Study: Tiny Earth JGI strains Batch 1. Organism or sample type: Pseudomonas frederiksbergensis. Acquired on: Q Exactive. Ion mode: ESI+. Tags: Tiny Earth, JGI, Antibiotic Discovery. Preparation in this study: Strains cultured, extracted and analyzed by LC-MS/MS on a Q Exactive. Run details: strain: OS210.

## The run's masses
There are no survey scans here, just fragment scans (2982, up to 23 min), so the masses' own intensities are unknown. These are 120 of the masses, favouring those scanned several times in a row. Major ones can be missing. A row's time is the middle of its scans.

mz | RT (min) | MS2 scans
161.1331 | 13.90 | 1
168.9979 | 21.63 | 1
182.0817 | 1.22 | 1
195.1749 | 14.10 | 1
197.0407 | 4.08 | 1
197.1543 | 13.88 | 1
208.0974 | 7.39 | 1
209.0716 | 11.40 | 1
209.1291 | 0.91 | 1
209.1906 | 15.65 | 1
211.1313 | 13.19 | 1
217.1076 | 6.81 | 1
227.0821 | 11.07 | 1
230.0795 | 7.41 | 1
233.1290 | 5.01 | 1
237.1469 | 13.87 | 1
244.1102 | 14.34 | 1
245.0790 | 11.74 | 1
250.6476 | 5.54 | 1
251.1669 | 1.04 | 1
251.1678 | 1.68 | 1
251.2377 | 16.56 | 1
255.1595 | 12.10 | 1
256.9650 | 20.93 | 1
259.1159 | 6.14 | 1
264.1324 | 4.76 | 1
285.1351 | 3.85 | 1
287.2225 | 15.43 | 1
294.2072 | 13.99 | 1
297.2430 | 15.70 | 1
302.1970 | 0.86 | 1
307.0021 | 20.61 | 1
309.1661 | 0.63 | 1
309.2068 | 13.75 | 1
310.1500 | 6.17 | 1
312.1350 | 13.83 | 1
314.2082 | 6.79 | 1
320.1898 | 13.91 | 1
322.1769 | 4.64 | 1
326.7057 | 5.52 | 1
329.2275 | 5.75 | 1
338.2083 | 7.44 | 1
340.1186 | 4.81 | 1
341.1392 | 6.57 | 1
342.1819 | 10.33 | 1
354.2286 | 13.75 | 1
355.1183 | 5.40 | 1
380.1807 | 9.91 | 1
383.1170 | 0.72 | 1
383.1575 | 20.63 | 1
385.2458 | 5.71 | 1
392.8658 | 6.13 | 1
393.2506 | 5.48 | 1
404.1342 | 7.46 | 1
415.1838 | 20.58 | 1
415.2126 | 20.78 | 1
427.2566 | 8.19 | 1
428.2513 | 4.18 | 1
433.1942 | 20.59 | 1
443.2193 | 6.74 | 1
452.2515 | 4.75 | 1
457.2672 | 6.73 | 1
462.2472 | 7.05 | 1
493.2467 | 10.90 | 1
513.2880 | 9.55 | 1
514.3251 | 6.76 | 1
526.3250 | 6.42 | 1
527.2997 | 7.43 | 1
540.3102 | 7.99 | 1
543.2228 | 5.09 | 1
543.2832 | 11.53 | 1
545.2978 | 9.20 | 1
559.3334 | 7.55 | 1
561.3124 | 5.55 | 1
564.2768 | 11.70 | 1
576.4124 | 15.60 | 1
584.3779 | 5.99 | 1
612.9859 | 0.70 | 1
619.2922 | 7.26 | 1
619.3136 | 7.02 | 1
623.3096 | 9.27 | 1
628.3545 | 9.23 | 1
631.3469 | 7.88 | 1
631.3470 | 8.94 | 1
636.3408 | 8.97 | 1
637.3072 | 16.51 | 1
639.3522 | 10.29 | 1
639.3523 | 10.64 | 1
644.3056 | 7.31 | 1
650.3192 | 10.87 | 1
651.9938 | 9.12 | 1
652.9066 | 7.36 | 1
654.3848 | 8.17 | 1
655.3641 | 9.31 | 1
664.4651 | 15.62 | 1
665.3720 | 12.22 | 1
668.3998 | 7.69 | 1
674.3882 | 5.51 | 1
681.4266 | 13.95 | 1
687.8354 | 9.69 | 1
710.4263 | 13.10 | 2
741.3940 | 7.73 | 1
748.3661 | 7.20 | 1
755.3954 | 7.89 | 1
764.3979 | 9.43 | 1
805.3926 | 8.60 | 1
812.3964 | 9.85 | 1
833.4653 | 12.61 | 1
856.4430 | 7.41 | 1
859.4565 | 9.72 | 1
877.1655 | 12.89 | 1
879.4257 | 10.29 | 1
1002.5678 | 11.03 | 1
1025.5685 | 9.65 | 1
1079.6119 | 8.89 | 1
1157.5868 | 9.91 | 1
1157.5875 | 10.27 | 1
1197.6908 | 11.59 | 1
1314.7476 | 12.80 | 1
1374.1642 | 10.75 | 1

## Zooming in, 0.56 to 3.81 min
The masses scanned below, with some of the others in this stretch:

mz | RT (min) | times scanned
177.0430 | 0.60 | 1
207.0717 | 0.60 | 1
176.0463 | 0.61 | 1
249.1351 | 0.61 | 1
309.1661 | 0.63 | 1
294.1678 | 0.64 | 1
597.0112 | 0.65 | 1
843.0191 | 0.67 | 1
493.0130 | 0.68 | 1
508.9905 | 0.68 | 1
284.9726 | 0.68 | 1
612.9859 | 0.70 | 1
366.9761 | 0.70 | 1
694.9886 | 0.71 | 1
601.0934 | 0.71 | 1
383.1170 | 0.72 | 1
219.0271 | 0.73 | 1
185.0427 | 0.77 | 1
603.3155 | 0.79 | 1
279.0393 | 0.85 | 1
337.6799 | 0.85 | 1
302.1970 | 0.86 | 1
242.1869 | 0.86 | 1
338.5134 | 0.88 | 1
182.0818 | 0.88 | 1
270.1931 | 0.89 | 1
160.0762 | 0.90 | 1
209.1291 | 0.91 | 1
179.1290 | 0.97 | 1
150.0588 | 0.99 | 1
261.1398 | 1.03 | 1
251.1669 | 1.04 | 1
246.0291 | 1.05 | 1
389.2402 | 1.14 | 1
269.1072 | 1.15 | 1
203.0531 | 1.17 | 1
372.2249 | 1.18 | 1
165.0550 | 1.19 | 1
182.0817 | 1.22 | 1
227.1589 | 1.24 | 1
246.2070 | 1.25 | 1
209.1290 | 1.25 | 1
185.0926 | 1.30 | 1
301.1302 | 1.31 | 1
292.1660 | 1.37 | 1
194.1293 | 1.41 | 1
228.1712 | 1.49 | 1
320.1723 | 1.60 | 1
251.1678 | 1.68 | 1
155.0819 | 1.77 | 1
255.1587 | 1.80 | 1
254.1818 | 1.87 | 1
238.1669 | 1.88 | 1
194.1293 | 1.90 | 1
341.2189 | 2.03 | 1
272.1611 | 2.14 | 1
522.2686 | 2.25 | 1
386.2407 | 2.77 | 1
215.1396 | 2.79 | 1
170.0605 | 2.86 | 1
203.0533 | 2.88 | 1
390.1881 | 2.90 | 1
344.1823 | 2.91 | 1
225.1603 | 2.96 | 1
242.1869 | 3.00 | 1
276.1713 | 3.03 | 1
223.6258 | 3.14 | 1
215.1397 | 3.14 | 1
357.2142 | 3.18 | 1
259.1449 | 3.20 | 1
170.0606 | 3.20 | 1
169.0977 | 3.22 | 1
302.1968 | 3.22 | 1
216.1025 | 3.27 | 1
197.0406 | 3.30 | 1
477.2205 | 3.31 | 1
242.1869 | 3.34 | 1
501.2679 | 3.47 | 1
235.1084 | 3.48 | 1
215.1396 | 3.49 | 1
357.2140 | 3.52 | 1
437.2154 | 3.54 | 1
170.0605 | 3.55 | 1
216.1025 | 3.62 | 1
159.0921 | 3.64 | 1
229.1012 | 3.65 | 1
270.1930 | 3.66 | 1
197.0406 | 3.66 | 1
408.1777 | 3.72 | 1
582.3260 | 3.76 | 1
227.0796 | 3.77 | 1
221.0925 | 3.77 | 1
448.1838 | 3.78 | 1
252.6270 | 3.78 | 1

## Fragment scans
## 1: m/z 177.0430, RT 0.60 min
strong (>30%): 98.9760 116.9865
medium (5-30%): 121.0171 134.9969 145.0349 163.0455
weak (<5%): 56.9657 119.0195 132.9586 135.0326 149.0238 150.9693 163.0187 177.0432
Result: Likely calcium adduct ion: CaC5H13O4+. (p = 0.96)

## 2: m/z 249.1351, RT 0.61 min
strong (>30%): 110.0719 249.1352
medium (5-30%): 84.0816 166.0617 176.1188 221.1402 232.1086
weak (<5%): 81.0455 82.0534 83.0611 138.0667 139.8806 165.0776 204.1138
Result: The ion is C12H17N4O2+. (p = 1.00).
Peaks: 83.0611 = C4H7N2+ | 84.0816 = C5H10N+ | 110.0719 = C5H8N3+ | 166.0617 = C7H8N3O2+ loss of C5H9N | 176.1188 = C10H14N3+ loss of C2H3NO2 | 204.1138 = C11H14N3O+ loss of CH3NO | 232.1086 = C12H14N3O2+ loss of NH3 | 249.1352 = C12H17N4O2+ precursor

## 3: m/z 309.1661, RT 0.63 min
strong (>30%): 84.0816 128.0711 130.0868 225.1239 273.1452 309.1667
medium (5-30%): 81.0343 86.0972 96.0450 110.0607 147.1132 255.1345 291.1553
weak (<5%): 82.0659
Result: Neutral formula C12H24N2O7 ([M+H]+); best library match fructosyl-lysine, SMILES NC(CCCCNCC(=O)C(O)C(O)C(O)CO)C(=O)O. Regioisomers cannot be ruled out by MS2.
Peaks: 81.0343 = C5H5O+ | 82.0659 = C5H8N+ | 84.0816 = C5H10N+ | 86.0972 = C5H12N+ | 96.0450 = C5H6NO+ | 110.0607 = C6H8NO+ | 128.0711 = C6H10NO2+ | 130.0868 = C6H12NO2+ | 147.1132 = C6H15N2O2+ | 225.1239 = C11H17N2O3+ | 255.1345 = C12H19N2O4+ loss of 3 H2O | 273.1452 = C12H21N2O5+ loss of 2 H2O | 291.1553 = C12H23N2O6+ loss of H2O | 309.1667 = C12H25N2O7+ precursor

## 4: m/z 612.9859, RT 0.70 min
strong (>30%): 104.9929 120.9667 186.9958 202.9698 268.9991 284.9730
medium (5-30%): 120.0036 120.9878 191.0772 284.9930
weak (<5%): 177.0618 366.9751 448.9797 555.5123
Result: Reads as inorganic or metal-containing ion. (p = 0.80)

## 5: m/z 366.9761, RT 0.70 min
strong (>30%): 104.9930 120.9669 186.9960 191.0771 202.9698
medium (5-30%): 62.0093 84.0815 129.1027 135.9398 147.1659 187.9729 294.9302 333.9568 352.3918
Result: Likely salt cluster ion: C6H12O10PNa4+. (p = 0.93)

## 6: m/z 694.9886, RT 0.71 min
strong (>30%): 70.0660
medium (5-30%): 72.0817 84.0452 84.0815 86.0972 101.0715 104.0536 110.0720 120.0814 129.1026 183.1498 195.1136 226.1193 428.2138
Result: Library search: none. Formula: undetermined. Small ions: 129.1026 C6H13N2O+, 120.0814 C8H10N+, 110.0720 C5H8N3+, 101.0715 C4H9N2O+, 86.0972 C5H12N+, 84.0815 C5H10N+. Possible markers: 120.0814 (phenylalanine immonium), 110.0720 (histidine immonium).

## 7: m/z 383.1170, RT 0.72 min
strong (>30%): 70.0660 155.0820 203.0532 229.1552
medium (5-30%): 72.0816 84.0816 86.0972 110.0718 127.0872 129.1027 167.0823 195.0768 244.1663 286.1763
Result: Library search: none. Formula: undetermined. Mass differences fit C6H12O6 to 203.0532. Small ions: 167.0823 C8H11N2O2+, 155.0820 C7H11N2O2+, 129.1027 C6H13N2O+, 127.0872 C6H11N2O+, 110.0718 C5H8N3+, 86.0972 C5H12N+. Possible markers: 86.0972 (leucine or isoleucine immonium).

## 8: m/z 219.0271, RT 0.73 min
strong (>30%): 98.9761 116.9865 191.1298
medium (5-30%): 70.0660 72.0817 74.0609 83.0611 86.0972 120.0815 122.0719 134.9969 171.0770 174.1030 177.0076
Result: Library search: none. Formula: undetermined. Small ions: 83.0611 C4H7N2+.

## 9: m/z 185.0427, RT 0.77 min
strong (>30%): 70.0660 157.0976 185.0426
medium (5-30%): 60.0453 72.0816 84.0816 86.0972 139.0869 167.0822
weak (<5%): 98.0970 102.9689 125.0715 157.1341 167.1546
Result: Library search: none. Formula: undetermined.

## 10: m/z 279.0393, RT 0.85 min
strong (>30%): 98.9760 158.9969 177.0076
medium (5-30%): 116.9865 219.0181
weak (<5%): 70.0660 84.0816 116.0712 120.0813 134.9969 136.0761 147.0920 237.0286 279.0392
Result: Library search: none. Formula: undetermined. Mass differences fit C2H4O2 to 219.0181, C6H10O5 to 116.9865, C6H12O6 to 98.9760.

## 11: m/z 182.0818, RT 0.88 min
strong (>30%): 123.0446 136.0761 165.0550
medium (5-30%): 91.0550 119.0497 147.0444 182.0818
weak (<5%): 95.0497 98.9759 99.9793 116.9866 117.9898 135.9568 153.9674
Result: Putatively Tyrosine (C9H11NO3, [M+H]+): NC(Cc1ccc(O)cc1)C(=O)O Stereochemistry is not determined.
Peaks: 91.0550 = C7H7+ loss of C2H5NO3 | 95.0497 = C6H7O+ loss of C3H5NO2 | 119.0497 = C8H7O+ loss of CH5NO2 | 123.0446 = C7H7O2+ loss of C2H5NO | 136.0761 = C8H10NO+ loss of CH2O2 | 147.0444 = C9H7O2+ loss of H2O + NH3 | 165.0550 = C9H9O3+ loss of NH3 | 182.0818 = C9H12NO3+ precursor

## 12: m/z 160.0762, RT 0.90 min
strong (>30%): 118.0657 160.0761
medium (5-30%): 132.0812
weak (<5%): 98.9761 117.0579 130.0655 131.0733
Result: Ion C10H10NO+, likely [M+H]+ of C10H9NO; structure open. (p = 0.94). Class: Indoles and derivatives.
Structure candidates for C10H9NO [M+H]+, most likely first: Indole-3-acetaldehyde, O=CCc1c[nH]c2ccccc12: 0.14 | other: 0.86
Peaks: 118.0657 = C8H8N+ loss of C2H2O | 130.0655 = C9H8N+ loss of CH2O | 132.0812 = C9H10N+ loss of CO | 160.0761 = C10H10NO+ precursor

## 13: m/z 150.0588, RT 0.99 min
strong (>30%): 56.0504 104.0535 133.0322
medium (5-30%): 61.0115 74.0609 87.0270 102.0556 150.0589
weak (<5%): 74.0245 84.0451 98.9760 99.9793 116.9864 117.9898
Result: C5H11NO2S, seen as [M+H]+. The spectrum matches Methionine, CSCCC(N)C(=O)O (MSI level 2). Belongs to Organic acids and derivatives > Carboxylic acids and derivatives.
Peaks: 56.0504 = C3H6N+ loss of C2H6O2S | 61.0115 = C2H5S+ loss of C3H7NO2 | 74.0245 = C2H4NO2+ loss of C3H8S | 74.0609 = C3H8NO+ loss of C2H4OS | 84.0451 = C4H6NO+ | 87.0270 = C4H7S+ loss of CH5NO2 | 102.0556 = C4H8NO2+ loss of CH4S | 104.0535 = C4H10NS+ loss of CH2O2 | 133.0322 = C5H9O2S+ loss of NH3 | 150.0589 = C5H12NO2S+ precursor

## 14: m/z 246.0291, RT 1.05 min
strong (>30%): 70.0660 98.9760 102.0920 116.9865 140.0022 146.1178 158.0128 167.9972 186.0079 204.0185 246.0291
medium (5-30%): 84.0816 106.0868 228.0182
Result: Likely calcium adduct ion: CaC7H12NO6+. (p = 0.57)

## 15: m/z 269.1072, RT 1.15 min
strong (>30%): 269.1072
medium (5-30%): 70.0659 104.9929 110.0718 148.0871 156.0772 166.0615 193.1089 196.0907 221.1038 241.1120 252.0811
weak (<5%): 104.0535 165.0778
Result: The ion is C11H17N4O2S+. (p = 0.94). Class: Carboxylic acids and derivatives.
Peaks: 70.0659 = C4H8N+ | 104.0535 = C4H10NS+ | 110.0718 = C5H8N3+ | 148.0871 = C8H10N3+ | 156.0772 = C6H10N3O2+ | 165.0778 = C7H9N4O+ | 166.0615 = C7H8N3O2+ | 193.1089 = C9H13N4O+ loss of C2H4OS | 196.0907 = C9H14N3S+ loss of C2H3NO2 | 221.1038 = C10H13N4O2+ loss of CH4S | 241.1120 = C10H17N4OS+ loss of CO | 252.0811 = C11H14N3O2S+ loss of NH3 | 269.1072 = C11H17N4O2S+ precursor

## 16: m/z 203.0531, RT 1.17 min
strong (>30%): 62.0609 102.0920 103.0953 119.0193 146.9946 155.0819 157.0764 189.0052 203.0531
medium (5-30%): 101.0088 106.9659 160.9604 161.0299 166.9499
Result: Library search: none. Formula: undetermined. Small ions: 157.0764 C10H9N2+.

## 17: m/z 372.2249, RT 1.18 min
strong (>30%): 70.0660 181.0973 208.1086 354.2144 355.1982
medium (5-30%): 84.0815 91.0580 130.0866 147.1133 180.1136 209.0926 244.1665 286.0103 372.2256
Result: Ion C16H30N5O5+, likely [M+H]+ of C16H29N5O5; structure open. (p = 1.00).
Structure candidates for C16H29N5O5 [M+H]+, most likely first: Gln-Pro-Lys, NCCCCC(NC(=O)C1CCCN1C(=O)C(N)CCC(N)=O)C(=O)O: 0.24 | other: 0.76
Peaks: 70.0660 = C4H8N+ | 84.0815 = C5H10N+ | 130.0866 = C6H12NO2+ | 147.1133 = C6H15N2O2+ | 180.1136 = C9H14N3O+ | 181.0973 = C9H13N2O2+ | 208.1086 = C10H14N3O2+ | 209.0926 = C10H13N2O3+ | 244.1665 = C11H22N3O3+ | 354.2144 = C16H28N5O4+ loss of H2O | 355.1982 = C16H27N4O5+ loss of NH3 | 372.2256 = C16H30N5O5+ precursor

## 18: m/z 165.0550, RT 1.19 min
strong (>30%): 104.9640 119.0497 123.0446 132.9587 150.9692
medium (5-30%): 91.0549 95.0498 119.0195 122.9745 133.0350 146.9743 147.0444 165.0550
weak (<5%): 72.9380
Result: The ion is C9H9O3+. (p = 1.00).
Peaks: 91.0549 = C7H7+ loss of C2H2O3 | 95.0498 = C6H7O+ loss of C3H2O2 | 119.0497 = C8H7O+ loss of CH2O2 | 123.0446 = C7H7O2+ loss of C2H2O | 147.0444 = C9H7O2+ loss of H2O | 165.0550 = C9H9O3+ precursor

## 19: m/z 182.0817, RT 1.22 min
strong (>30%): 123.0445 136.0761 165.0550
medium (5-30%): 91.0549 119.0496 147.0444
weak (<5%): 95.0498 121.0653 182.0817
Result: C9H11NO3, seen as [M+H]+. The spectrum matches Tyrosine, NC(Cc1ccc(O)cc1)C(=O)O (MSI level 2). Compound class: Carboxylic acids and derivatives.
Peaks: 91.0549 = C7H7+ loss of C2H5NO3 | 95.0498 = C6H7O+ loss of C3H5NO2 | 119.0496 = C8H7O+ loss of CH5NO2 | 121.0653 = C8H9O+ loss of CH3NO2 | 123.0445 = C7H7O2+ loss of C2H5NO | 136.0761 = C8H10NO+ loss of CH2O2 | 147.0444 = C9H7O2+ loss of H2O + NH3 | 165.0550 = C9H9O3+ loss of NH3 | 182.0817 = C9H12NO3+ precursor

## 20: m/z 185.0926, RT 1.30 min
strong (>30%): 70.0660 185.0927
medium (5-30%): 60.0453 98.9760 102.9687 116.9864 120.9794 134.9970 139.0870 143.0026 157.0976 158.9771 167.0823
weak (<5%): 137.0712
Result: Ion C8H13N2O3+, likely [M+H]+ of C8H12N2O3; structure open. (p = 0.94). Class: Carboxylic acids and derivatives.
Structure candidates for C8H12N2O3 [M+H]+, most likely first: O=C1NC(CO)C(=O)N2CCCC12: 0.34 | other: 0.66
Peaks: 60.0453 = C2H6NO+ | 70.0660 = C4H8N+ | 137.0712 = C7H9N2O+ loss of CH4O2 | 139.0870 = C7H11N2O+ loss of CH2O2 | 157.0976 = C7H13N2O2+ loss of CO | 167.0823 = C8H11N2O2+ loss of H2O | 185.0927 = C8H13N2O3+ precursor

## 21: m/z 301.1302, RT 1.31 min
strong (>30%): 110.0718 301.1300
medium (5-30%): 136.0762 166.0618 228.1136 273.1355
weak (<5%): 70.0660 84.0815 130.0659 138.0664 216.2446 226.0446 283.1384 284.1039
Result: The ion is C15H17N4O3+. (p = 0.97). Class: Carboxylic acids and derivatives.
Structure candidates, most likely first: YH dipeptide, NC(Cc1ccc(O)cc1)C(=O)NC(Cc1cnc[nH]1)C(=O)O as [M+H-H2O]+: 0.24 | histidyltyrosine, NC(Cc1cnc[nH]1)C(=O)NC(Cc1ccc(O)cc1)C(=O)O as [M+H-H2O]+: 0.05 | O=C1NC(Cc2cnc[nH]2)C(=O)NC1Cc1ccc(O)cc1 as [M+H]+ (in silico): 0.03 | other: 0.68
Peaks: 70.0660 = C4H8N+ | 84.0815 = C5H10N+ | 110.0718 = C5H8N3+ | 130.0659 = C9H8N+ | 136.0762 = C8H10NO+ | 138.0664 = C6H8N3O+ | 166.0618 = C7H8N3O2+ | 228.1136 = C13H14N3O+ loss of C2H3NO2 | 273.1355 = C14H17N4O2+ loss of CO | 284.1039 = C15H14N3O3+ loss of NH3 | 301.1300 = C15H17N4O3+ precursor

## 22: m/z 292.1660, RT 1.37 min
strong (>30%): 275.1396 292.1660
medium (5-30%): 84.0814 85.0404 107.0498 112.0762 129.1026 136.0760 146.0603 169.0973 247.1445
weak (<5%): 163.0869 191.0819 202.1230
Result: Ion C15H22N3O3+, likely [M+H]+ of C15H21N3O3; structure open. (p = 0.96).
Peaks: 84.0814 = C5H10N+ | 85.0404 = C3H5N2O+ | 107.0498 = C7H7O+ | 112.0762 = C6H10NO+ | 129.1026 = C6H13N2O+ | 136.0760 = C8H10NO+ | 146.0603 = C9H8NO+ | 169.0973 = C8H13N2O2+ | 191.0819 = C10H11N2O2+ | 202.1230 = C13H16NO+ loss of C2H6N2O2 | 247.1445 = C14H19N2O2+ loss of CH3NO | 275.1396 = C15H19N2O3+ loss of NH3 | 292.1660 = C15H22N3O3+ precursor

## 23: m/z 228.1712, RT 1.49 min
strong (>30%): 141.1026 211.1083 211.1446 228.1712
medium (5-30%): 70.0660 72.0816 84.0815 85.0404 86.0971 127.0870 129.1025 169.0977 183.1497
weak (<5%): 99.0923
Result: The ion is C11H22N3O2+. (p = 0.94).
Peaks: 70.0660 = C4H8N+ | 72.0816 = C4H10N+ | 84.0815 = C5H10N+ | 85.0404 = C3H5N2O+ | 86.0971 = C5H12N+ | 99.0923 = C5H11N2+ | 127.0870 = C6H11N2O+ | 129.1025 = C6H13N2O+ loss of C5H9NO | 141.1026 = C7H13N2O+ loss of C4H9NO | 169.0977 = C8H13N2O2+ loss of C3H9N | 183.1497 = C10H19N2O+ loss of CH3NO | 211.1446 = C11H19N2O2+ loss of NH3 | 228.1712 = C11H22N3O2+ precursor

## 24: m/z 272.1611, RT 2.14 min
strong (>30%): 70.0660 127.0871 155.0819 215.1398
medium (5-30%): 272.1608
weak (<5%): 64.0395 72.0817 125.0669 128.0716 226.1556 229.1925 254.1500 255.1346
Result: [M+H]+ of C12H21N3O4; a weak lead is Gly-Pro-Val, CC(C)C(NC(=O)C1CCCN1C(=O)CN)C(=O)O or something close to it. (p = 0.68). Class: Polypeptides.
Peaks: 70.0660 = C4H8N+ | 127.0871 = C6H11N2O+ | 155.0819 = C7H11N2O2+ | 215.1398 = C10H19N2O3+ loss of C2H3NO | 272.1608 = C12H22N3O4+ precursor

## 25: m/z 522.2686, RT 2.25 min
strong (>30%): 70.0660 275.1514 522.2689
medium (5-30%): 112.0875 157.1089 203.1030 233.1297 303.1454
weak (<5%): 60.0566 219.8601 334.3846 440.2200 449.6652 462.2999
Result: Ion C23H36N7O7+, likely [M+H]+ of C23H35N7O7; structure open. (p = 0.95). Class: Polypeptides.
Structure candidates for C23H35N7O7 [M+H]+, most likely first: N=C(N)NCCCC(N)C(=O)NC(Cc1ccc(O)cc1)C(=O)N1CCCC1C(=O)NC(CO)C(=O)O (in silico): 0.17 | other: 0.83
Peaks: 70.0660 = C4H8N+ | 112.0875 = C5H10N3+ | 157.1089 = C6H13N4O+ | 203.1030 = C8H15N2O4+ | 233.1297 = C13H17N2O2+ | 275.1514 = C14H19N4O2+ | 522.2689 = C23H36N7O7+ precursor

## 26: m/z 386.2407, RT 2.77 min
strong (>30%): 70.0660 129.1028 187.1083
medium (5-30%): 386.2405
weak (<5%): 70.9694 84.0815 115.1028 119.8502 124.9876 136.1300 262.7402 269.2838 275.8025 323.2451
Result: Ion C17H32N5O5+, likely [M+H]+ of C17H31N5O5; structure open. (p = 0.97). Class: Polypeptides.
Structure candidates for C17H31N5O5 [M+H]+, most likely first: CC(NC(=O)C1CCCN1C(=O)C(C)NC(=O)C(N)CCCCN)C(=O)O (in silico): 0.14 | CC(N)C(=O)NC(CCCCN)C(=O)N1CCCC1C(=O)NC(C)C(=O)O (in silico): 0.03 | other: 0.83
Peaks: 70.0660 = C4H8N+ | 129.1028 = C6H13N2O+ | 187.1083 = C8H15N2O3+ | 386.2405 = C17H32N5O5+ precursor

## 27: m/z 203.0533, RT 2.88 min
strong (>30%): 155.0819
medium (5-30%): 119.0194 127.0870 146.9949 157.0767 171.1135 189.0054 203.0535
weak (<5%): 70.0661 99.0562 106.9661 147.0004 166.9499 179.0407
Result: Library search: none. Formula: undetermined. Small ions: 157.0767 C10H9N2+.

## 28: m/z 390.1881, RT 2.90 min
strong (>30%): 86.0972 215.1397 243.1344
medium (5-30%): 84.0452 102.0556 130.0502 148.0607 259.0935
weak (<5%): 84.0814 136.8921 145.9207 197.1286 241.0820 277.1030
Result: [M+H]+ of C16H27N3O8; a weak lead is Leu-Glu-Glu, CC(C)CC(N)C(=O)NC(CCC(=O)O)C(=O)NC(CCC(=O)O)C(=O)O or something close to it. (p = 0.52). Class: Polypeptides.
Structure candidates for C16H27N3O8 [M+H]+, most likely first: Leu-Glu-Glu, CC(C)CC(N)C(=O)NC(CCC(=O)O)C(=O)NC(CCC(=O)O)C(=O)O: 0.40 | Ile-Glu-Glu, CCC(C)C(N)C(=O)NC(CCC(=O)O)C(=O)NC(CCC(=O)O)C(=O)O: 0.06 | other: 0.54
Peaks: 84.0452 = C4H6NO+ | 86.0972 = C5H12N+ | 102.0556 = C4H8NO2+ | 130.0502 = C5H8NO3+ | 148.0607 = C5H10NO4+ | 197.1286 = C10H17N2O2+ | 215.1397 = C10H19N2O3+ | 241.0820 = C10H13N2O5+ | 243.1344 = C11H19N2O4+ | 259.0935 = C10H15N2O6+

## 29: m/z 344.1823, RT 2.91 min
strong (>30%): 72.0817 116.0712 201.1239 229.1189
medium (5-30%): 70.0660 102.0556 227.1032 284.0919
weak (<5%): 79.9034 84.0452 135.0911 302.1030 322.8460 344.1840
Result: Ion C15H26N3O6+, likely [M+H]+ of C15H25N3O6; structure open. (p = 0.99). Class: Carboxylic acids and derivatives.
Structure candidates for C15H25N3O6 [M+H]+, most likely first: Val-Glu-Pro, CC(C)C(N)C(=O)NC(CCC(=O)O)C(=O)N1CCCC1C(=O)O: 0.38 | Glu-Val-Pro, CC(C)C(NC(=O)C(N)CCC(=O)O)C(=O)N1CCCC1C(=O)O: 0.11 | other: 0.51
Peaks: 70.0660 = C4H8N+ | 72.0817 = C4H10N+ | 102.0556 = C4H8NO2+ | 116.0712 = C5H10NO2+ | 201.1239 = C9H17N2O3+ | 227.1032 = C10H15N2O4+ | 229.1189 = C10H17N2O4+ | 344.1840 = C15H26N3O6+ precursor

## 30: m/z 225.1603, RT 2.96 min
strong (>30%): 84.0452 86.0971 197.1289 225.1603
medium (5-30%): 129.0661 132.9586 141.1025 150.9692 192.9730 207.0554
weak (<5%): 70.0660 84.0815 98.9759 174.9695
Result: The ion is C12H21N2O2+. (p = 0.96).
Peaks: 70.0660 = C4H8N+ | 84.0452 = C4H6NO+ | 84.0815 = C5H10N+ | 86.0971 = C5H12N+ | 129.0661 = C5H9N2O2+ loss of C7H12 | 141.1025 = C7H13N2O+ loss of C5H8O | 197.1289 = C10H17N2O2+ loss of C2H4 | 225.1603 = C12H21N2O2+ precursor

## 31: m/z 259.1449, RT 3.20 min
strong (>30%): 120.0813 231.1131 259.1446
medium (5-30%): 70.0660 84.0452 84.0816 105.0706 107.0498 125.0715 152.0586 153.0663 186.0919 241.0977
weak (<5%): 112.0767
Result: The ion is C15H19N2O2+. (p = 0.94).
Peaks: 70.0660 = C4H8N+ | 84.0452 = C4H6NO+ | 84.0816 = C5H10N+ | 105.0706 = C8H9+ | 107.0498 = C7H7O+ | 112.0767 = C6H10NO+ | 120.0813 = C8H10N+ | 125.0715 = C6H9N2O+ | 152.0586 = C7H8N2O2+• | 153.0663 = C7H9N2O2+ | 186.0919 = C12H12NO+ loss of C3H7NO | 231.1131 = C13H15N2O2+ loss of C2H4 | 259.1446 = C15H19N2O2+ precursor

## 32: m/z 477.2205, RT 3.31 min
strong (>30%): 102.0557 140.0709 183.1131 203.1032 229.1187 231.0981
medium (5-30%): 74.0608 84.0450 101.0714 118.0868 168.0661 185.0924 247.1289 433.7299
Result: Ion C19H33N4O10+, likely [M+H]+ of C19H32N4O10; structure open. (p = 0.98). Class: Polypeptides.
Structure candidates for C19H32N4O10 [M+H]+, most likely first: CC(C)C(NC(=O)C(CCC(=O)O)NC(=O)C(CCC(=O)O)NC(=O)C(N)C(C)O)C(=O)O (in silico): 0.16 | other: 0.84
Peaks: 74.0608 = C3H8NO+ | 84.0450 = C4H6NO+ | 101.0714 = C4H9N2O+ | 102.0557 = C4H8NO2+ | 118.0868 = C5H12NO2+ | 140.0709 = C7H10NO2+ | 168.0661 = C8H10NO3+ | 183.1131 = C9H15N2O2+ | 185.0924 = C8H13N2O3+ | 203.1032 = C8H15N2O4+ | 229.1187 = C10H17N2O4+ | 231.0981 = C9H15N2O5+ | 247.1289 = C10H19N2O5+

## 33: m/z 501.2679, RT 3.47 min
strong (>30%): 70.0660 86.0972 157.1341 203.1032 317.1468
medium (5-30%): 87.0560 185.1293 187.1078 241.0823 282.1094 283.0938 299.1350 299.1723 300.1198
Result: Ion C21H37N6O8+, likely [M+H]+ of C21H36N6O8; structure open. (p = 0.97). Class: Polypeptides.
Structure candidates for C21H36N6O8 [M+H]+, most likely first: CC(C)CC(NC(=O)C(C)N)C(=O)NC(CC(N)=O)C(=O)N1CCCC1C(=O)NC(CO)C(=O)O (in silico): 0.16 | CC(C)CC(NC(=O)C(C)N)C(=O)NC(CC(N)=O)C(=O)NC(CO)C(=O)N1CCCC1C(=O)O: 0.03 | other: 0.81
Peaks: 70.0660 = C4H8N+ | 86.0972 = C5H12N+ | 87.0560 = C3H7N2O+ | 157.1341 = C8H17N2O+ | 185.1293 = C9H17N2O2+ | 187.1078 = C8H15N2O3+ | 203.1032 = C8H15N2O4+ | 241.0823 = C10H13N2O5+ | 282.1094 = C12H16N3O5+ | 283.0938 = C12H15N2O6+ | 299.1723 = C13H23N4O4+ | 300.1198 = C12H18N3O6+ | 317.1468 = C12H21N4O6+

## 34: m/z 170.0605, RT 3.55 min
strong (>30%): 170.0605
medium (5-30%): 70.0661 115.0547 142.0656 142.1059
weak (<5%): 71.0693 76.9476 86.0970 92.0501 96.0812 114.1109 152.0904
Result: The ion is C11H8NO+. (p = 1.00).
Peaks: 115.0547 = C9H7+ loss of C2HNO | 142.0656 = C10H8N+ loss of CO | 170.0605 = C11H8NO+ precursor

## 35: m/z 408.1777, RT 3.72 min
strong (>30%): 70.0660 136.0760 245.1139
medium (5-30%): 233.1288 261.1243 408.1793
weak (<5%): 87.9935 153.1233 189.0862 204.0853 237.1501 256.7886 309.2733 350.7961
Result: Likely Tyr-Pro-Glu, NC(Cc1ccc(O)cc1)C(=O)N1CCCC1C(=O)NC(CCC(=O)O)C(=O)O or a close isomer (C19H25N3O7, [M+H]+). (p = 0.76). Class: Polypeptides.
Peaks: 70.0660 = C4H8N+ | 136.0760 = C8H10NO+ | 233.1288 = C13H17N2O2+ | 245.1139 = C10H17N2O5+ | 261.1243 = C14H17N2O3+ | 408.1793 = C19H26N3O7+ precursor

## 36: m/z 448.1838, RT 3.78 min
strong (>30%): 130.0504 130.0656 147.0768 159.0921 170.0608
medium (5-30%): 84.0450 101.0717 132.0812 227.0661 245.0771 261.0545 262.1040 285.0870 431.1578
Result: Likely NC(=O)CCC(NC(=O)C(CC(=O)O)NC(=O)C(N)Cc1c[nH]c2ccccc12)C(=O)O or a close isomer (C20H25N5O7, [M+H]+). (p = 0.70). Class: Polypeptides.
Peaks: 84.0450 = C4H6NO+ | 101.0717 = C4H9N2O+ | 130.0504 = C5H8NO3+ | 130.0656 = C9H8N+ | 132.0812 = C9H10N+ | 147.0768 = C5H11N2O3+ | 159.0921 = C10H11N2+ | 170.0608 = C11H8NO+ | 245.0771 = C9H13N2O6+ | 262.1040 = C9H16N3O6+ | 431.1578 = C20H23N4O7+ loss of NH3

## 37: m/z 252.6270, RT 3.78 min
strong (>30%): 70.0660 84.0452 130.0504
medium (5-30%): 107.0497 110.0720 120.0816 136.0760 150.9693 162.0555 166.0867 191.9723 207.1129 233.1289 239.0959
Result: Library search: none. Formula: undetermined.

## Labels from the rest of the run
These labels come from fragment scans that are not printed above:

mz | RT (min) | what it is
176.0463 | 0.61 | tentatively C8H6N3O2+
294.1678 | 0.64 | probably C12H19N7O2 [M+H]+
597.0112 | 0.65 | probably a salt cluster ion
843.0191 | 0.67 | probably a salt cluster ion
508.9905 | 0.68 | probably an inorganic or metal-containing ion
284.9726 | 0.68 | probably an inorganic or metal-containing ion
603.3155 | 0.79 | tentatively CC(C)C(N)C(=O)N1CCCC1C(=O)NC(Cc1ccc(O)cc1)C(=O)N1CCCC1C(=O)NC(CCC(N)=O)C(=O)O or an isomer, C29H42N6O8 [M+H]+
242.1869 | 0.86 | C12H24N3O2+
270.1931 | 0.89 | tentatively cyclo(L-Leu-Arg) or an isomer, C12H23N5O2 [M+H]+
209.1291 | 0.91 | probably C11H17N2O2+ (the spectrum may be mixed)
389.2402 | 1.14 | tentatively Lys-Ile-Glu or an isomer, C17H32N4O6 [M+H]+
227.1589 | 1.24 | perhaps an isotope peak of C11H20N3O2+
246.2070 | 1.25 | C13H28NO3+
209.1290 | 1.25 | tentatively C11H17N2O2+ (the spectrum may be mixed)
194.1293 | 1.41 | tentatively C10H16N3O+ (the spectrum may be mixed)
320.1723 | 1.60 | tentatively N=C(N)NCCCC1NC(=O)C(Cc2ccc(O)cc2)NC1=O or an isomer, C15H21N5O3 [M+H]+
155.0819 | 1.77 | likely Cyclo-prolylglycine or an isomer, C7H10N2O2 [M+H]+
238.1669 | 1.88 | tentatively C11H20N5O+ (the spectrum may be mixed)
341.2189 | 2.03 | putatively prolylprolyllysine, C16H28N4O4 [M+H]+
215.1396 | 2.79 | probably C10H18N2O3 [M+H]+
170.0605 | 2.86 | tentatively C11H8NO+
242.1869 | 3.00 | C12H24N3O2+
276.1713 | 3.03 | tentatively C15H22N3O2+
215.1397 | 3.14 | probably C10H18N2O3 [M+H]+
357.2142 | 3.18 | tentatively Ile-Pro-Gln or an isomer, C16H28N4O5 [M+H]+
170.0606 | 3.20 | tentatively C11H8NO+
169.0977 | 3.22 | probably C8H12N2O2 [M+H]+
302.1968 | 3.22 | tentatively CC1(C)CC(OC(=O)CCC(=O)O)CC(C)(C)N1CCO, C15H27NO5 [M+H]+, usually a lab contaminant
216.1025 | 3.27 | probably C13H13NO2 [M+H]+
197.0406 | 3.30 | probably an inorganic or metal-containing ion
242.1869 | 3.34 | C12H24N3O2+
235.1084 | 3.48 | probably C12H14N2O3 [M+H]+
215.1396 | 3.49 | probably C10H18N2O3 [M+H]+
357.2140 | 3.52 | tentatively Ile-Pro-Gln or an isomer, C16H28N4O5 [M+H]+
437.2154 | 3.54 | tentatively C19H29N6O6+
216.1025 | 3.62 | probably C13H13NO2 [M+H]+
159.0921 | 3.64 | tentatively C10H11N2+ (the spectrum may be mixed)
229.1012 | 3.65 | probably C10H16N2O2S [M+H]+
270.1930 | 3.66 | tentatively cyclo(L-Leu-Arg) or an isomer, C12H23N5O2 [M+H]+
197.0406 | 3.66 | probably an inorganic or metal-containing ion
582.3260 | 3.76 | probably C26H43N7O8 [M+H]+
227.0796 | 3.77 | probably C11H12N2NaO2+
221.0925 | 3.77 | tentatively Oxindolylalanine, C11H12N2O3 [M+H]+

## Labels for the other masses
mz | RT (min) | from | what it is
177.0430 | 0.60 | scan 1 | probably a calcium adduct ion
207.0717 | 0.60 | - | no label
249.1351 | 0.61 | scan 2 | C12H17N4O2+
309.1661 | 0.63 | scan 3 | putatively fructosyl-lysine, C12H24N2O7 [M+H]+
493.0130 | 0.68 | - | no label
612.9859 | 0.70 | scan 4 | probably an inorganic or metal-containing ion
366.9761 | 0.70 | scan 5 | probably a salt cluster ion
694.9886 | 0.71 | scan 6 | no label
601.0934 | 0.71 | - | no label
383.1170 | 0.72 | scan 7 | no label
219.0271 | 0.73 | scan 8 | no label
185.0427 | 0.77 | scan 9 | no label
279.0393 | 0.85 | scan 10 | no label
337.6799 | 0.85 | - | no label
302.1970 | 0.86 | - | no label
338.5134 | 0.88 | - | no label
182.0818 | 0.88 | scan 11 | putatively Tyrosine, C9H11NO3 [M+H]+
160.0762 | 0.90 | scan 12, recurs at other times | probably C10H9NO [M+H]+ (perhaps background, or a peak's tail)
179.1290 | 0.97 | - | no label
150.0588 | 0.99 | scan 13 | putatively Methionine, C5H11NO2S [M+H]+
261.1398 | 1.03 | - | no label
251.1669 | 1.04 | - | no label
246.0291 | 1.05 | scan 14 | probably a calcium adduct ion
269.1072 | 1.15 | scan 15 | C11H17N4O2S+
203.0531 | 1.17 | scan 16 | no label
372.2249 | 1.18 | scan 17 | probably C16H29N5O5 [M+H]+
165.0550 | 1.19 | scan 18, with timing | probably [M+H-NH3]+ of the molecule that gives 182.0817 (putatively Tyrosine)
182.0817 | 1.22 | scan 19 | putatively Tyrosine, C9H11NO3 [M+H]+
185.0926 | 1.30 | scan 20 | probably C8H12N2O3 [M+H]+
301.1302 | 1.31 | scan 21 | C15H17N4O3+
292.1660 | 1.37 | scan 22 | probably C15H21N3O3 [M+H]+
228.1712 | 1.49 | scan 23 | C11H22N3O2+
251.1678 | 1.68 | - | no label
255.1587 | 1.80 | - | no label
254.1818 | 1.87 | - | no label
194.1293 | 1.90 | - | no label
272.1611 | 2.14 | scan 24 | tentatively Gly-Pro-Val or an isomer, C12H21N3O4 [M+H]+
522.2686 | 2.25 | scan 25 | probably C23H35N7O7 [M+H]+
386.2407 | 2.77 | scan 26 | probably C17H31N5O5 [M+H]+
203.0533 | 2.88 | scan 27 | no label
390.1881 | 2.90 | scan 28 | tentatively Leu-Glu-Glu or an isomer, C16H27N3O8 [M+H]+
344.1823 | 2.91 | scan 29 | probably C15H25N3O6 [M+H]+
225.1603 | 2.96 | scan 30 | C12H21N2O2+
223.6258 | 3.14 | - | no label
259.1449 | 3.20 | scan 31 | C15H19N2O2+
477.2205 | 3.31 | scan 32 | probably C19H32N4O10 [M+H]+
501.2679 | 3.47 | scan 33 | probably C21H36N6O8 [M+H]+
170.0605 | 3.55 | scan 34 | C11H8NO+
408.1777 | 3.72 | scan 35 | likely Tyr-Pro-Glu or an isomer, C19H25N3O7 [M+H]+
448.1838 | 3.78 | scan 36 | likely NC(=O)CCC(NC(=O)C(CC(=O)O)NC(=O)C(N)Cc1c[nH]c2ccccc12)C(=O)O or an isomer, C20H25N5O7 [M+H]+
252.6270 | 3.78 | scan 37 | no label

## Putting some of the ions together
- At 1.22 min, 2 masses probably come from one molecule, putatively Tyrosine (C9H11NO3): 182.0817 [M+H]+ and 165.0550 [M+H-NH3]+.